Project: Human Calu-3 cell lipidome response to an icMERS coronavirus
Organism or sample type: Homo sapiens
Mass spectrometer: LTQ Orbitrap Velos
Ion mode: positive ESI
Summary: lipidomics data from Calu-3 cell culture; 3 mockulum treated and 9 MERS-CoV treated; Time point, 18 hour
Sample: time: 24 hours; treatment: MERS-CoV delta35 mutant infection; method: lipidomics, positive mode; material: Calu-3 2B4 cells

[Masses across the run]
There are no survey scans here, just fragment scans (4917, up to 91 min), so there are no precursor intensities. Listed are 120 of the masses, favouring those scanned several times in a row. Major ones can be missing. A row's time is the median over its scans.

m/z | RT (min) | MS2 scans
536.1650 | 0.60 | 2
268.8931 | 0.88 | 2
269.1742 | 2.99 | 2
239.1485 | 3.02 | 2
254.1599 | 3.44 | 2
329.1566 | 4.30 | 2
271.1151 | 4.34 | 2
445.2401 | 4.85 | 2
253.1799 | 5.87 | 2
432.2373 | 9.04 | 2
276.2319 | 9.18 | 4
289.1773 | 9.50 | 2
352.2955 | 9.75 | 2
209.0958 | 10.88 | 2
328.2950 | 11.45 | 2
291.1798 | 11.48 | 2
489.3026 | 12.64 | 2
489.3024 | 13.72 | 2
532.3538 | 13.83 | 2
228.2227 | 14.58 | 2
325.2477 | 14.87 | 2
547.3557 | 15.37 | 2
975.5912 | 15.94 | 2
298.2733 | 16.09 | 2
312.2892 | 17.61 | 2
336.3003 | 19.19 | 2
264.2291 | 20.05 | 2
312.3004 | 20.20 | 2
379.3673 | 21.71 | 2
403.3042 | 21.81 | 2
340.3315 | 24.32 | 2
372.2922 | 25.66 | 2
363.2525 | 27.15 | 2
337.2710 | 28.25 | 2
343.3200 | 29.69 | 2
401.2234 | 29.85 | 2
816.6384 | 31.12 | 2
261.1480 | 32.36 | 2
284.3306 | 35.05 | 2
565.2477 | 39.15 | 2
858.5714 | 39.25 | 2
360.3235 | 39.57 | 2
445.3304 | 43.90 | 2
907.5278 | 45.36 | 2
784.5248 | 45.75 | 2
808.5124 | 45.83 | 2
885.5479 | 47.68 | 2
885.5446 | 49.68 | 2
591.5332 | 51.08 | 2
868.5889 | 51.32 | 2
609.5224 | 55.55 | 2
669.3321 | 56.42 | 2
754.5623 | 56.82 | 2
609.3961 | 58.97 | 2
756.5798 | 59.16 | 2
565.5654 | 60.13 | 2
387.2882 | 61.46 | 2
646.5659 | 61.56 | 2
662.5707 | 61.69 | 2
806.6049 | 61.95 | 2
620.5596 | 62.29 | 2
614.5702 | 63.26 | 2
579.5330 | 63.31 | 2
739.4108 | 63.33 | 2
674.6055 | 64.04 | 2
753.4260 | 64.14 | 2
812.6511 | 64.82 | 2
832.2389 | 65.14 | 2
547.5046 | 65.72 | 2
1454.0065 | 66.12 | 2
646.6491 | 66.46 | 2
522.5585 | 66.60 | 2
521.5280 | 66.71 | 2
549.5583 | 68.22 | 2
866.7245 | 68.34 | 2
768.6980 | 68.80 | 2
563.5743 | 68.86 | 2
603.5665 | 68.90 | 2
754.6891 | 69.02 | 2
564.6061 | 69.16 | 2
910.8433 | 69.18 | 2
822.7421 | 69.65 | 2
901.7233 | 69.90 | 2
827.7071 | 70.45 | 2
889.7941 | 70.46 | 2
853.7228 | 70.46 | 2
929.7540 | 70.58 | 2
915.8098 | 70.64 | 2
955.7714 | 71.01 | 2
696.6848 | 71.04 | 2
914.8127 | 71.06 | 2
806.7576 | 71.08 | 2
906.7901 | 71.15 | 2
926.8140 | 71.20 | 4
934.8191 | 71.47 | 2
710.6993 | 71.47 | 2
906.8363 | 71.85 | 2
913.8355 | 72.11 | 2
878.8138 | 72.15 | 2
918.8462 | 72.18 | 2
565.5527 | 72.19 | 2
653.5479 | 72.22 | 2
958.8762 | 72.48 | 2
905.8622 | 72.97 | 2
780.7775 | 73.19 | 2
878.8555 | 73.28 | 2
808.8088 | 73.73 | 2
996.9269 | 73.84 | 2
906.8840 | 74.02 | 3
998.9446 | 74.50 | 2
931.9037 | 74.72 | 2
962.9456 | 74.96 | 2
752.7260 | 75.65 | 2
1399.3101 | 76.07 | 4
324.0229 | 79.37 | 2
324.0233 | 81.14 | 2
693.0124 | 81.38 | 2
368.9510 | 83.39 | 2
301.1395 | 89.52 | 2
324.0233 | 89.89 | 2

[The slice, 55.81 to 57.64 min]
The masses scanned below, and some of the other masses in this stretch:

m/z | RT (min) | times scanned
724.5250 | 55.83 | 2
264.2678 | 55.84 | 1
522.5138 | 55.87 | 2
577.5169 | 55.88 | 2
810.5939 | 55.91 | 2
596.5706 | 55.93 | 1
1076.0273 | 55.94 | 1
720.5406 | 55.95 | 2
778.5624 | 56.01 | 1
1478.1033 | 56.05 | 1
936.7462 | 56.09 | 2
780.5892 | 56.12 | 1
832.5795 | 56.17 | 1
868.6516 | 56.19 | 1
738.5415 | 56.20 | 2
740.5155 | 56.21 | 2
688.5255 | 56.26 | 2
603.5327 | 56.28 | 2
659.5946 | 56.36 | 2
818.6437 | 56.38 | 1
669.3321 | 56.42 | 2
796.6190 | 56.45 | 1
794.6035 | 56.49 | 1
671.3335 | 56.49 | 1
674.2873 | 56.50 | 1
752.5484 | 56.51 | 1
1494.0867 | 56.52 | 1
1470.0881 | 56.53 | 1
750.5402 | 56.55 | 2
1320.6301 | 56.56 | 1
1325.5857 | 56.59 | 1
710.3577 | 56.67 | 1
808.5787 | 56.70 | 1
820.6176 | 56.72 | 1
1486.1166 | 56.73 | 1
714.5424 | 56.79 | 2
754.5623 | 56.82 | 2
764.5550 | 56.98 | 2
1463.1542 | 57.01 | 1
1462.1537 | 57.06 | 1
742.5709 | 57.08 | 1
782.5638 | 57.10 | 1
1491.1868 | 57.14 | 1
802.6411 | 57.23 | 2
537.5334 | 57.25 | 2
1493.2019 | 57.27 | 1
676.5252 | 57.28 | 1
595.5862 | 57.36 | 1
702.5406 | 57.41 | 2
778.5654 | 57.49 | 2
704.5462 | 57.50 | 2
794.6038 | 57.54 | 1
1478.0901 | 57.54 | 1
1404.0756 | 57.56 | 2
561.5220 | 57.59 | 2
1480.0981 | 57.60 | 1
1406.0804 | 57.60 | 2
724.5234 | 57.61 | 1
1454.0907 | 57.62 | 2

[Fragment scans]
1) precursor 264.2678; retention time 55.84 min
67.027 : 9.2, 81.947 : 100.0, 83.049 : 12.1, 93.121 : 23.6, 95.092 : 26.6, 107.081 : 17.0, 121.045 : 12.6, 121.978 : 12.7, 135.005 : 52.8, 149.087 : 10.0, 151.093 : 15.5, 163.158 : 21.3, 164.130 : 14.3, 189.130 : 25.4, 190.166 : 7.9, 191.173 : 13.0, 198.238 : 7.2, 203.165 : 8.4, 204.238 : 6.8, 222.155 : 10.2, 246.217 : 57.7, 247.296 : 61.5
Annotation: Ion formula probably C18H34N+. Much of the strong signal is not assigned to this ion.

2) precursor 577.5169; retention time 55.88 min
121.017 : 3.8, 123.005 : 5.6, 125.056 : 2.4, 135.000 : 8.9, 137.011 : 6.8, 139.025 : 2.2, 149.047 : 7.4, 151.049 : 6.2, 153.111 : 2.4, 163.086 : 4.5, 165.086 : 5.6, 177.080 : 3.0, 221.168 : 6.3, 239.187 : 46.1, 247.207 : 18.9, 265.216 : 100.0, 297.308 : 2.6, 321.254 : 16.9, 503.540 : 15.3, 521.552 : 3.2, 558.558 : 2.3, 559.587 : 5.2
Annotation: Ion formula probably C37H69O4+. Estimated probability 0.77.
Assigned peaks: m/z 265.216 C17H29O2+; m/z 247.207 C17H27O+

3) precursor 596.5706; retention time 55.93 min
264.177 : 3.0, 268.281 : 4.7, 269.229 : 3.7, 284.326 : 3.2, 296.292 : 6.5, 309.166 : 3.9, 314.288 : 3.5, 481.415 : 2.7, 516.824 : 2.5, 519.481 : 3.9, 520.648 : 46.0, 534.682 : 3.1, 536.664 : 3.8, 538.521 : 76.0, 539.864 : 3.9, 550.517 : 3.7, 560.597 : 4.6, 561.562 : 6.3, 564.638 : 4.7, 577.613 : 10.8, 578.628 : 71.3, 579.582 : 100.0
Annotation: Reads as inorganic or metal-containing ion. Estimated probability 0.65.

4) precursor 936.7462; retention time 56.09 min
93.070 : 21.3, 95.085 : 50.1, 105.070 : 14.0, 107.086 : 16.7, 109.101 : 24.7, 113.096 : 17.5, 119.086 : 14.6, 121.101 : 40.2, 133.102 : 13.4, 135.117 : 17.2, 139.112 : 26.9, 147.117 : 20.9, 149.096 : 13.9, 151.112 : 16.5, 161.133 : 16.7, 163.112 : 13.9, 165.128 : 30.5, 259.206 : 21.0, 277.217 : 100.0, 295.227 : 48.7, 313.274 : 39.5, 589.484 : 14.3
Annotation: Ion formula probably C55H102NO10+.
Assigned peaks: m/z 589.484 C37H65O5+; m/z 313.274 C19H37O3+; m/z 295.227 C18H31O3+; m/z 277.217 C18H29O2+; m/z 259.206 C18H27O+; m/z 165.128 C11H17O+; m/z 163.112 C11H15O+; m/z 161.133 C12H17+; m/z 151.112 C10H15O+; m/z 149.096 C10H13O+; m/z 147.117 C11H15+; m/z 139.112 C9H15O+; m/z 135.117 C10H15+; m/z 133.102 C10H13+; m/z 121.101 C9H13+; m/z 119.086 C9H11+; m/z 113.096 C7H13O+; m/z 109.101 C8H13+; m/z 107.086 C8H11+; m/z 105.070 C8H9+; m/z 95.085 C7H11+; m/z 93.070 C7H9+

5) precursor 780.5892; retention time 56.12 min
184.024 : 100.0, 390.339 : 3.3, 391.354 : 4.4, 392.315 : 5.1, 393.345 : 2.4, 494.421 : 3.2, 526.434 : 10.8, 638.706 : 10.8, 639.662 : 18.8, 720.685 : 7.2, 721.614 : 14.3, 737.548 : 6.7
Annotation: Ion formula probably C45H83NO7P+. This scan alone may not settle the call.

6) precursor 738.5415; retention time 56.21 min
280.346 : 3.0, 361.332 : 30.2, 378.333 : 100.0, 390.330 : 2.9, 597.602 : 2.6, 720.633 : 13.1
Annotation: Composition C42H77NO7P+; not identified further. This scan alone may not settle the call.

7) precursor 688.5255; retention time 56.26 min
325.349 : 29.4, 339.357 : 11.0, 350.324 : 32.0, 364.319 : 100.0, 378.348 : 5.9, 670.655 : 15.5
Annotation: Composition C38H75NO7P+; not identified further. This scan alone may not settle the call.

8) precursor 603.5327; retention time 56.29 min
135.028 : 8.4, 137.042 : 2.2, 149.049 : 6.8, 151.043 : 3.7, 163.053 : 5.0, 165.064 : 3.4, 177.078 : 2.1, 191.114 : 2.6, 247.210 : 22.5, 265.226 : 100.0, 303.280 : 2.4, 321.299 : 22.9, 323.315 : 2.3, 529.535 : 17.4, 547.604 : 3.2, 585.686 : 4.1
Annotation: Ion formula probably C39H71O4+. Much of the strong signal is not assigned to this ion.

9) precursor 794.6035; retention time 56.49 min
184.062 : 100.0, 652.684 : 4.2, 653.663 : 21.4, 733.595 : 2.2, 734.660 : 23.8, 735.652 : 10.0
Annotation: Ion formula probably C46H85NO7P+. This scan alone may not settle the call.

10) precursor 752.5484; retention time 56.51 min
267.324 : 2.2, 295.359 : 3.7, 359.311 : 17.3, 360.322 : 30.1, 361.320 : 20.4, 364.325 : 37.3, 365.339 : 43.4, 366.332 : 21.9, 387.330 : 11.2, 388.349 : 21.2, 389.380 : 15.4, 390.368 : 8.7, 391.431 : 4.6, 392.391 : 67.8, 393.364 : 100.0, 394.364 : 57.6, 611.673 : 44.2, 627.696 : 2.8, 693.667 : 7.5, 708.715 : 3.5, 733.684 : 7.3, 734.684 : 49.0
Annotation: Composition C43H77NO7P+; not identified further. What was isolated is the M+2 isotope of that ion.

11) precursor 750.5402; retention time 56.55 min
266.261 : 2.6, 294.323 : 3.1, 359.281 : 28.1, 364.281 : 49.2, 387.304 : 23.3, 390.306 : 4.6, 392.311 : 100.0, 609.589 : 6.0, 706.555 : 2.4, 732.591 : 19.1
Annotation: Ion formula probably C43H77NO7P+. This scan alone may not settle the call.

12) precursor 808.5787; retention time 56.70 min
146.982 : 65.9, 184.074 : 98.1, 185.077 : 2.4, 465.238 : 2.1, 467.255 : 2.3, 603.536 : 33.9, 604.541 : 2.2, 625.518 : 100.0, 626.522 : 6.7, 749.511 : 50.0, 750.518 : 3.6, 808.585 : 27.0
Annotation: Ion formula probably C44H84NNaO8P+. This scan alone may not settle the call. Estimated probability 0.64.
Assigned peaks: m/z 808.585 C44H84NNaO8P+ precursor; m/z 749.511 C41H75NaO8P+ (loss of C3H9N); m/z 603.536 C39H71O4+; m/z 146.982 C2H5NaO4P+

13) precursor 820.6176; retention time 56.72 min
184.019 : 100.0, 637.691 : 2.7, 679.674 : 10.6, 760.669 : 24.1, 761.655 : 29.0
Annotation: Ion formula probably C48H87NO7P+. This scan alone may not settle the call. Much of the strong signal is not assigned to this ion.

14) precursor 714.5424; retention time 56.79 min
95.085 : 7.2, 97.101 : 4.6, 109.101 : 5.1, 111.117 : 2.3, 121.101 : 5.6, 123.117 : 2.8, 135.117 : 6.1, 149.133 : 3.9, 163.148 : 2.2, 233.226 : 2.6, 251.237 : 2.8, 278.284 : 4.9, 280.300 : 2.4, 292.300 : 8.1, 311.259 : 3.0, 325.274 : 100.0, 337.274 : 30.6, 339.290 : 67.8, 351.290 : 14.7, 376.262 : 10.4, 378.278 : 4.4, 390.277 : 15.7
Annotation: Likely formula C40H76NO7P ([M+H]+, ion C40H77NO7P+). Estimated probability 0.99. Likely class: Glycerophospholipids.
Assigned peaks: m/z 390.277 C20H41NO4P+; m/z 378.278 C19H41NO4P+; m/z 376.262 C19H39NO4P+; m/z 351.290 C22H39O3+; m/z 339.290 C21H39O3+; m/z 337.274 C21H37O3+; m/z 325.274 C20H37O3+; m/z 292.300 C20H38N+; m/z 278.284 C19H36N+; m/z 135.117 C10H15+; m/z 121.101 C9H13+; m/z 109.101 C8H13+; m/z 97.101 C7H13+; m/z 95.085 C7H11+

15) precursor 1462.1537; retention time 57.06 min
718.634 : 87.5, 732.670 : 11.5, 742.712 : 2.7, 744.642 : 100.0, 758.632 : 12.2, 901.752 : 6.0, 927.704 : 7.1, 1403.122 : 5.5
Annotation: Ion formula probably C80H164N2NaO14P2+. Another ion of the same compound would help confirm this. Much of the strong signal is not assigned to this ion.

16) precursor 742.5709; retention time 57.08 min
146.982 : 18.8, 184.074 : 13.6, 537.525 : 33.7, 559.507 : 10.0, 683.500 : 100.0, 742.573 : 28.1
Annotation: Ion formula probably C40H82NNaO7P+. Estimated probability 0.71. Likely class: Glycerophospholipids.
Assigned peaks: m/z 742.573 C40H82NNaO7P+ precursor; m/z 683.500 C37H73NaO7P+ (loss of C3H9N); m/z 537.525 C35H69O3+; m/z 146.982 C2H5NaO4P+

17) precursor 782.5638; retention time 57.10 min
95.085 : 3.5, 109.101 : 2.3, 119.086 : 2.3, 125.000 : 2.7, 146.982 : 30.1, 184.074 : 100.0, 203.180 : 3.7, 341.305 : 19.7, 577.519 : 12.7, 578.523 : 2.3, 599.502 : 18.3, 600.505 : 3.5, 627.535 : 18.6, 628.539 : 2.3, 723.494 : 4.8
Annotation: Ion formula probably C42H82NNaO8P+. Estimated probability 0.64.
Assigned peaks: m/z 723.494 C39H73NaO8P+ (loss of C3H9N); m/z 341.305 C21H41O3+; m/z 146.982 C2H5NaO4P+

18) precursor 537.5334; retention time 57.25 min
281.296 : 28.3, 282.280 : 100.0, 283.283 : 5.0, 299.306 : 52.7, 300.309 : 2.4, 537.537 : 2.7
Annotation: Tentatively N-[2-(hexadecanoylamino)ethyl]hexadecanamide, CCCCCCCCCCCCCCCC(=O)NCCNC(=O)CCCCCCCCCCCCCCC or a related isomer (C34H68N2O2, [M+H]+). Estimated probability 0.68. Likely class: Fatty Acyls.
Assigned peaks: m/z 537.537 C34H69N2O2+ precursor; m/z 299.306 C18H39N2O+; m/z 282.280 C18H36NO+; m/z 281.296 C18H37N2+

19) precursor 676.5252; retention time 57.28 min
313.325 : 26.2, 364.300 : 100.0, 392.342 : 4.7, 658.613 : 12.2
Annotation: Lipid PE O-32:1 (C37H74NO7P, [M+H]+); chains and positions are not fixed. This scan alone may not settle the call. Estimated probability 0.91.
Assigned peaks: m/z 364.300 C26H38N+

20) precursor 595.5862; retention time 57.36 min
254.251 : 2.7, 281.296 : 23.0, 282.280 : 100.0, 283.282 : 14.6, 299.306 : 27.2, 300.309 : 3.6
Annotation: Tentative formulas, best first: C36H75N4O2+, score 0.10. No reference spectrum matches.

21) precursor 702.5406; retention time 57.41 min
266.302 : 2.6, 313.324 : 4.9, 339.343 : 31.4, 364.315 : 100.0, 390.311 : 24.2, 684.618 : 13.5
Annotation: Composition C39H77NO7P+; not identified further. This scan alone may not settle the call.

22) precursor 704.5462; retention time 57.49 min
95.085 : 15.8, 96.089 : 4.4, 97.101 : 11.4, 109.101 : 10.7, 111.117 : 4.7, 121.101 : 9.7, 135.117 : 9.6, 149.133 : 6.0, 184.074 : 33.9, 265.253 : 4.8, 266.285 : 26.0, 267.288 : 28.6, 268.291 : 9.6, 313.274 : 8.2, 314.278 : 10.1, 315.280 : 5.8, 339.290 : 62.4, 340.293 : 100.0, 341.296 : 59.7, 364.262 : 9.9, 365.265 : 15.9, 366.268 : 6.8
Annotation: By mass alone: 149.133 C11H17+, 135.117 C10H15+, 121.101 C9H13+, 109.101 C8H13+, 97.101 C7H13+, 95.085 C7H11+. No formula scored well. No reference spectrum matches.

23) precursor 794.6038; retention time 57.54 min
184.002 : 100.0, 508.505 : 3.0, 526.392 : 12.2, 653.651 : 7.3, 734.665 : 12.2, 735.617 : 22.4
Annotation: Likely formula C46H84NO7P ([M+H]+, ion C46H85NO7P+). Estimated probability 0.85. Likely class: Glycerophospholipids.

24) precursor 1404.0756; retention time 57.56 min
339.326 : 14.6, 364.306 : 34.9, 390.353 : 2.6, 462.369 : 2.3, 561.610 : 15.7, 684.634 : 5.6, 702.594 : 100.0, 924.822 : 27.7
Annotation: Ion formula probably C78H153N2O14P2+. Another ion of the same compound would help confirm this. Much of the strong signal is not assigned to this ion.

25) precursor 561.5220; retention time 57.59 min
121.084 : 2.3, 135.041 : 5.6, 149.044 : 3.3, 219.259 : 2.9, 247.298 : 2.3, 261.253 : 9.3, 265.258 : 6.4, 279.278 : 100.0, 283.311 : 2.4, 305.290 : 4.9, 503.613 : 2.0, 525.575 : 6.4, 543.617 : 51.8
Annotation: Ion formula probably C37H69O3+. This scan alone may not settle the call. Much of the strong signal is not assigned to this ion.

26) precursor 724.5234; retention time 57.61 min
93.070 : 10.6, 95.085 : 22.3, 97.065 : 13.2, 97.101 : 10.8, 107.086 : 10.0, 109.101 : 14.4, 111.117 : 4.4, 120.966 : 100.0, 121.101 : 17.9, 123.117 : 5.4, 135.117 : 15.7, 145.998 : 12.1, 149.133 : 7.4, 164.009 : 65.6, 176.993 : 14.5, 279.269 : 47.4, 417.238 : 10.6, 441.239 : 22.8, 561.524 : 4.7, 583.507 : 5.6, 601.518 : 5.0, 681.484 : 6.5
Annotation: Composition C39H76NNaO7P+; not identified further. Estimated probability 0.95. Likely class: Glycerophospholipids.
Assigned peaks: m/z 681.484 C37H71NaO7P+ (loss of C2H5N); m/z 601.518 C37H70NaO4+ (loss of C2H6NO3P); m/z 583.507 C37H68NaO3+ (loss of C2H8NO4P); m/z 441.239 C21H39NaO6P+; m/z 417.238 C19H39NaO6P+; m/z 279.269 C19H35O+; m/z 176.993 C3H7NaO5P+; m/z 164.009 C2H8NNaO4P+; m/z 149.133 C11H17+; m/z 145.998 C2H6NNaO3P+; m/z 135.117 C10H15+; m/z 123.117 C9H15+; m/z 121.101 C9H13+; m/z 111.117 C8H15+; m/z 109.101 C8H13+; m/z 107.086 C8H11+; m/z 97.101 C7H13+; m/z 97.065 C6H9O+; m/z 95.085 C7H11+; m/z 93.070 C7H9+

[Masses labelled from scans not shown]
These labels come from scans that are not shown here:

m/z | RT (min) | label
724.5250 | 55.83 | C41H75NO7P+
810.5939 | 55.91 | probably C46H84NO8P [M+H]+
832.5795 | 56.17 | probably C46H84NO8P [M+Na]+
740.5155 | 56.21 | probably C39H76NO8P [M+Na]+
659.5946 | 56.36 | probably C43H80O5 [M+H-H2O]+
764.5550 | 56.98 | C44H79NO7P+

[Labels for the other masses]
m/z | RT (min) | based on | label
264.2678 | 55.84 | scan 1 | tentatively C18H34N+ (the spectrum may be mixed)
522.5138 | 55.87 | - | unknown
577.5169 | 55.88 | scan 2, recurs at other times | tentatively C37H69O4+ (perhaps background, or a peak's tail)
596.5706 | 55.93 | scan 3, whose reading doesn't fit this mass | unknown
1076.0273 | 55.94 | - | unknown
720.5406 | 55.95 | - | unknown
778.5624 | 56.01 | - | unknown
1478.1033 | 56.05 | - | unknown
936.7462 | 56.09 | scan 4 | tentatively C55H102NO10+
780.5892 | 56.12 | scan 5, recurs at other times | tentatively C45H83NO7P+ (perhaps background, or a peak's tail)
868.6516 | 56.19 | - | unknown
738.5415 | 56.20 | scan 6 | probably C42H77NO7P+
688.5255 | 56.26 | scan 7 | probably C38H75NO7P+
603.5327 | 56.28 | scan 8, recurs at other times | tentatively C39H71O4+ (the spectrum may be mixed) (perhaps background, or a peak's tail)
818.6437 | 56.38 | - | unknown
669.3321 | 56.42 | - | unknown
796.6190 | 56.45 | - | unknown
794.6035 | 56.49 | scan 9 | tentatively C46H85NO7P+
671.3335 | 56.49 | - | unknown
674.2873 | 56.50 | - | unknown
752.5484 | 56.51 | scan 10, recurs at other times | perhaps an isotope peak of C43H77NO7P+ (perhaps background, or a peak's tail)
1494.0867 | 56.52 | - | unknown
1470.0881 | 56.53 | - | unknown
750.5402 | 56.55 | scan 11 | tentatively C43H77NO7P+
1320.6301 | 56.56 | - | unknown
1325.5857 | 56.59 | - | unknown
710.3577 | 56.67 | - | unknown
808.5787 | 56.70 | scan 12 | tentatively C44H84NNaO8P+
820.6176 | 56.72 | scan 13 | tentatively C48H87NO7P+ (the spectrum may be mixed)
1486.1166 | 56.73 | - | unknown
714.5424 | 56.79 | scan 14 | probably C40H76NO7P [M+H]+
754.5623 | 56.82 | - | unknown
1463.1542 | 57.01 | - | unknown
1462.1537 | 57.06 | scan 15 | tentatively C80H164N2NaO14P2+ (the spectrum may be mixed)
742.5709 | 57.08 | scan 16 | tentatively C40H82NNaO7P+
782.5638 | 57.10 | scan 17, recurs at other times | tentatively C42H82NNaO8P+ (perhaps background, or a peak's tail)
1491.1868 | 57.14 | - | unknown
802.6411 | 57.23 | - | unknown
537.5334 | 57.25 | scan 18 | tentatively N-[2-(hexadecanoylamino)ethyl]hexadecanamide or an isomer, C34H68N2O2 [M+H]+, usually a lab contaminant
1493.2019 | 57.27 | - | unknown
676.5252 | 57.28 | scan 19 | likely PE O-32:1, C37H74NO7P [M+H]+
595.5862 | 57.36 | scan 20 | unknown
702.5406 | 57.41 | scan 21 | probably C39H77NO7P+
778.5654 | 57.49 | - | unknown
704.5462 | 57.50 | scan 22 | unknown
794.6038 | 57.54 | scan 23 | probably C46H84NO7P [M+H]+
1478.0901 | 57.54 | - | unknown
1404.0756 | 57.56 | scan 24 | tentatively C78H153N2O14P2+ (the spectrum may be mixed)
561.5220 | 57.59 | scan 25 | tentatively C37H69O3+ (the spectrum may be mixed)
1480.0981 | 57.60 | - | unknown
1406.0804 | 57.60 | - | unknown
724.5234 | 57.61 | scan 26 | C39H76NNaO7P+
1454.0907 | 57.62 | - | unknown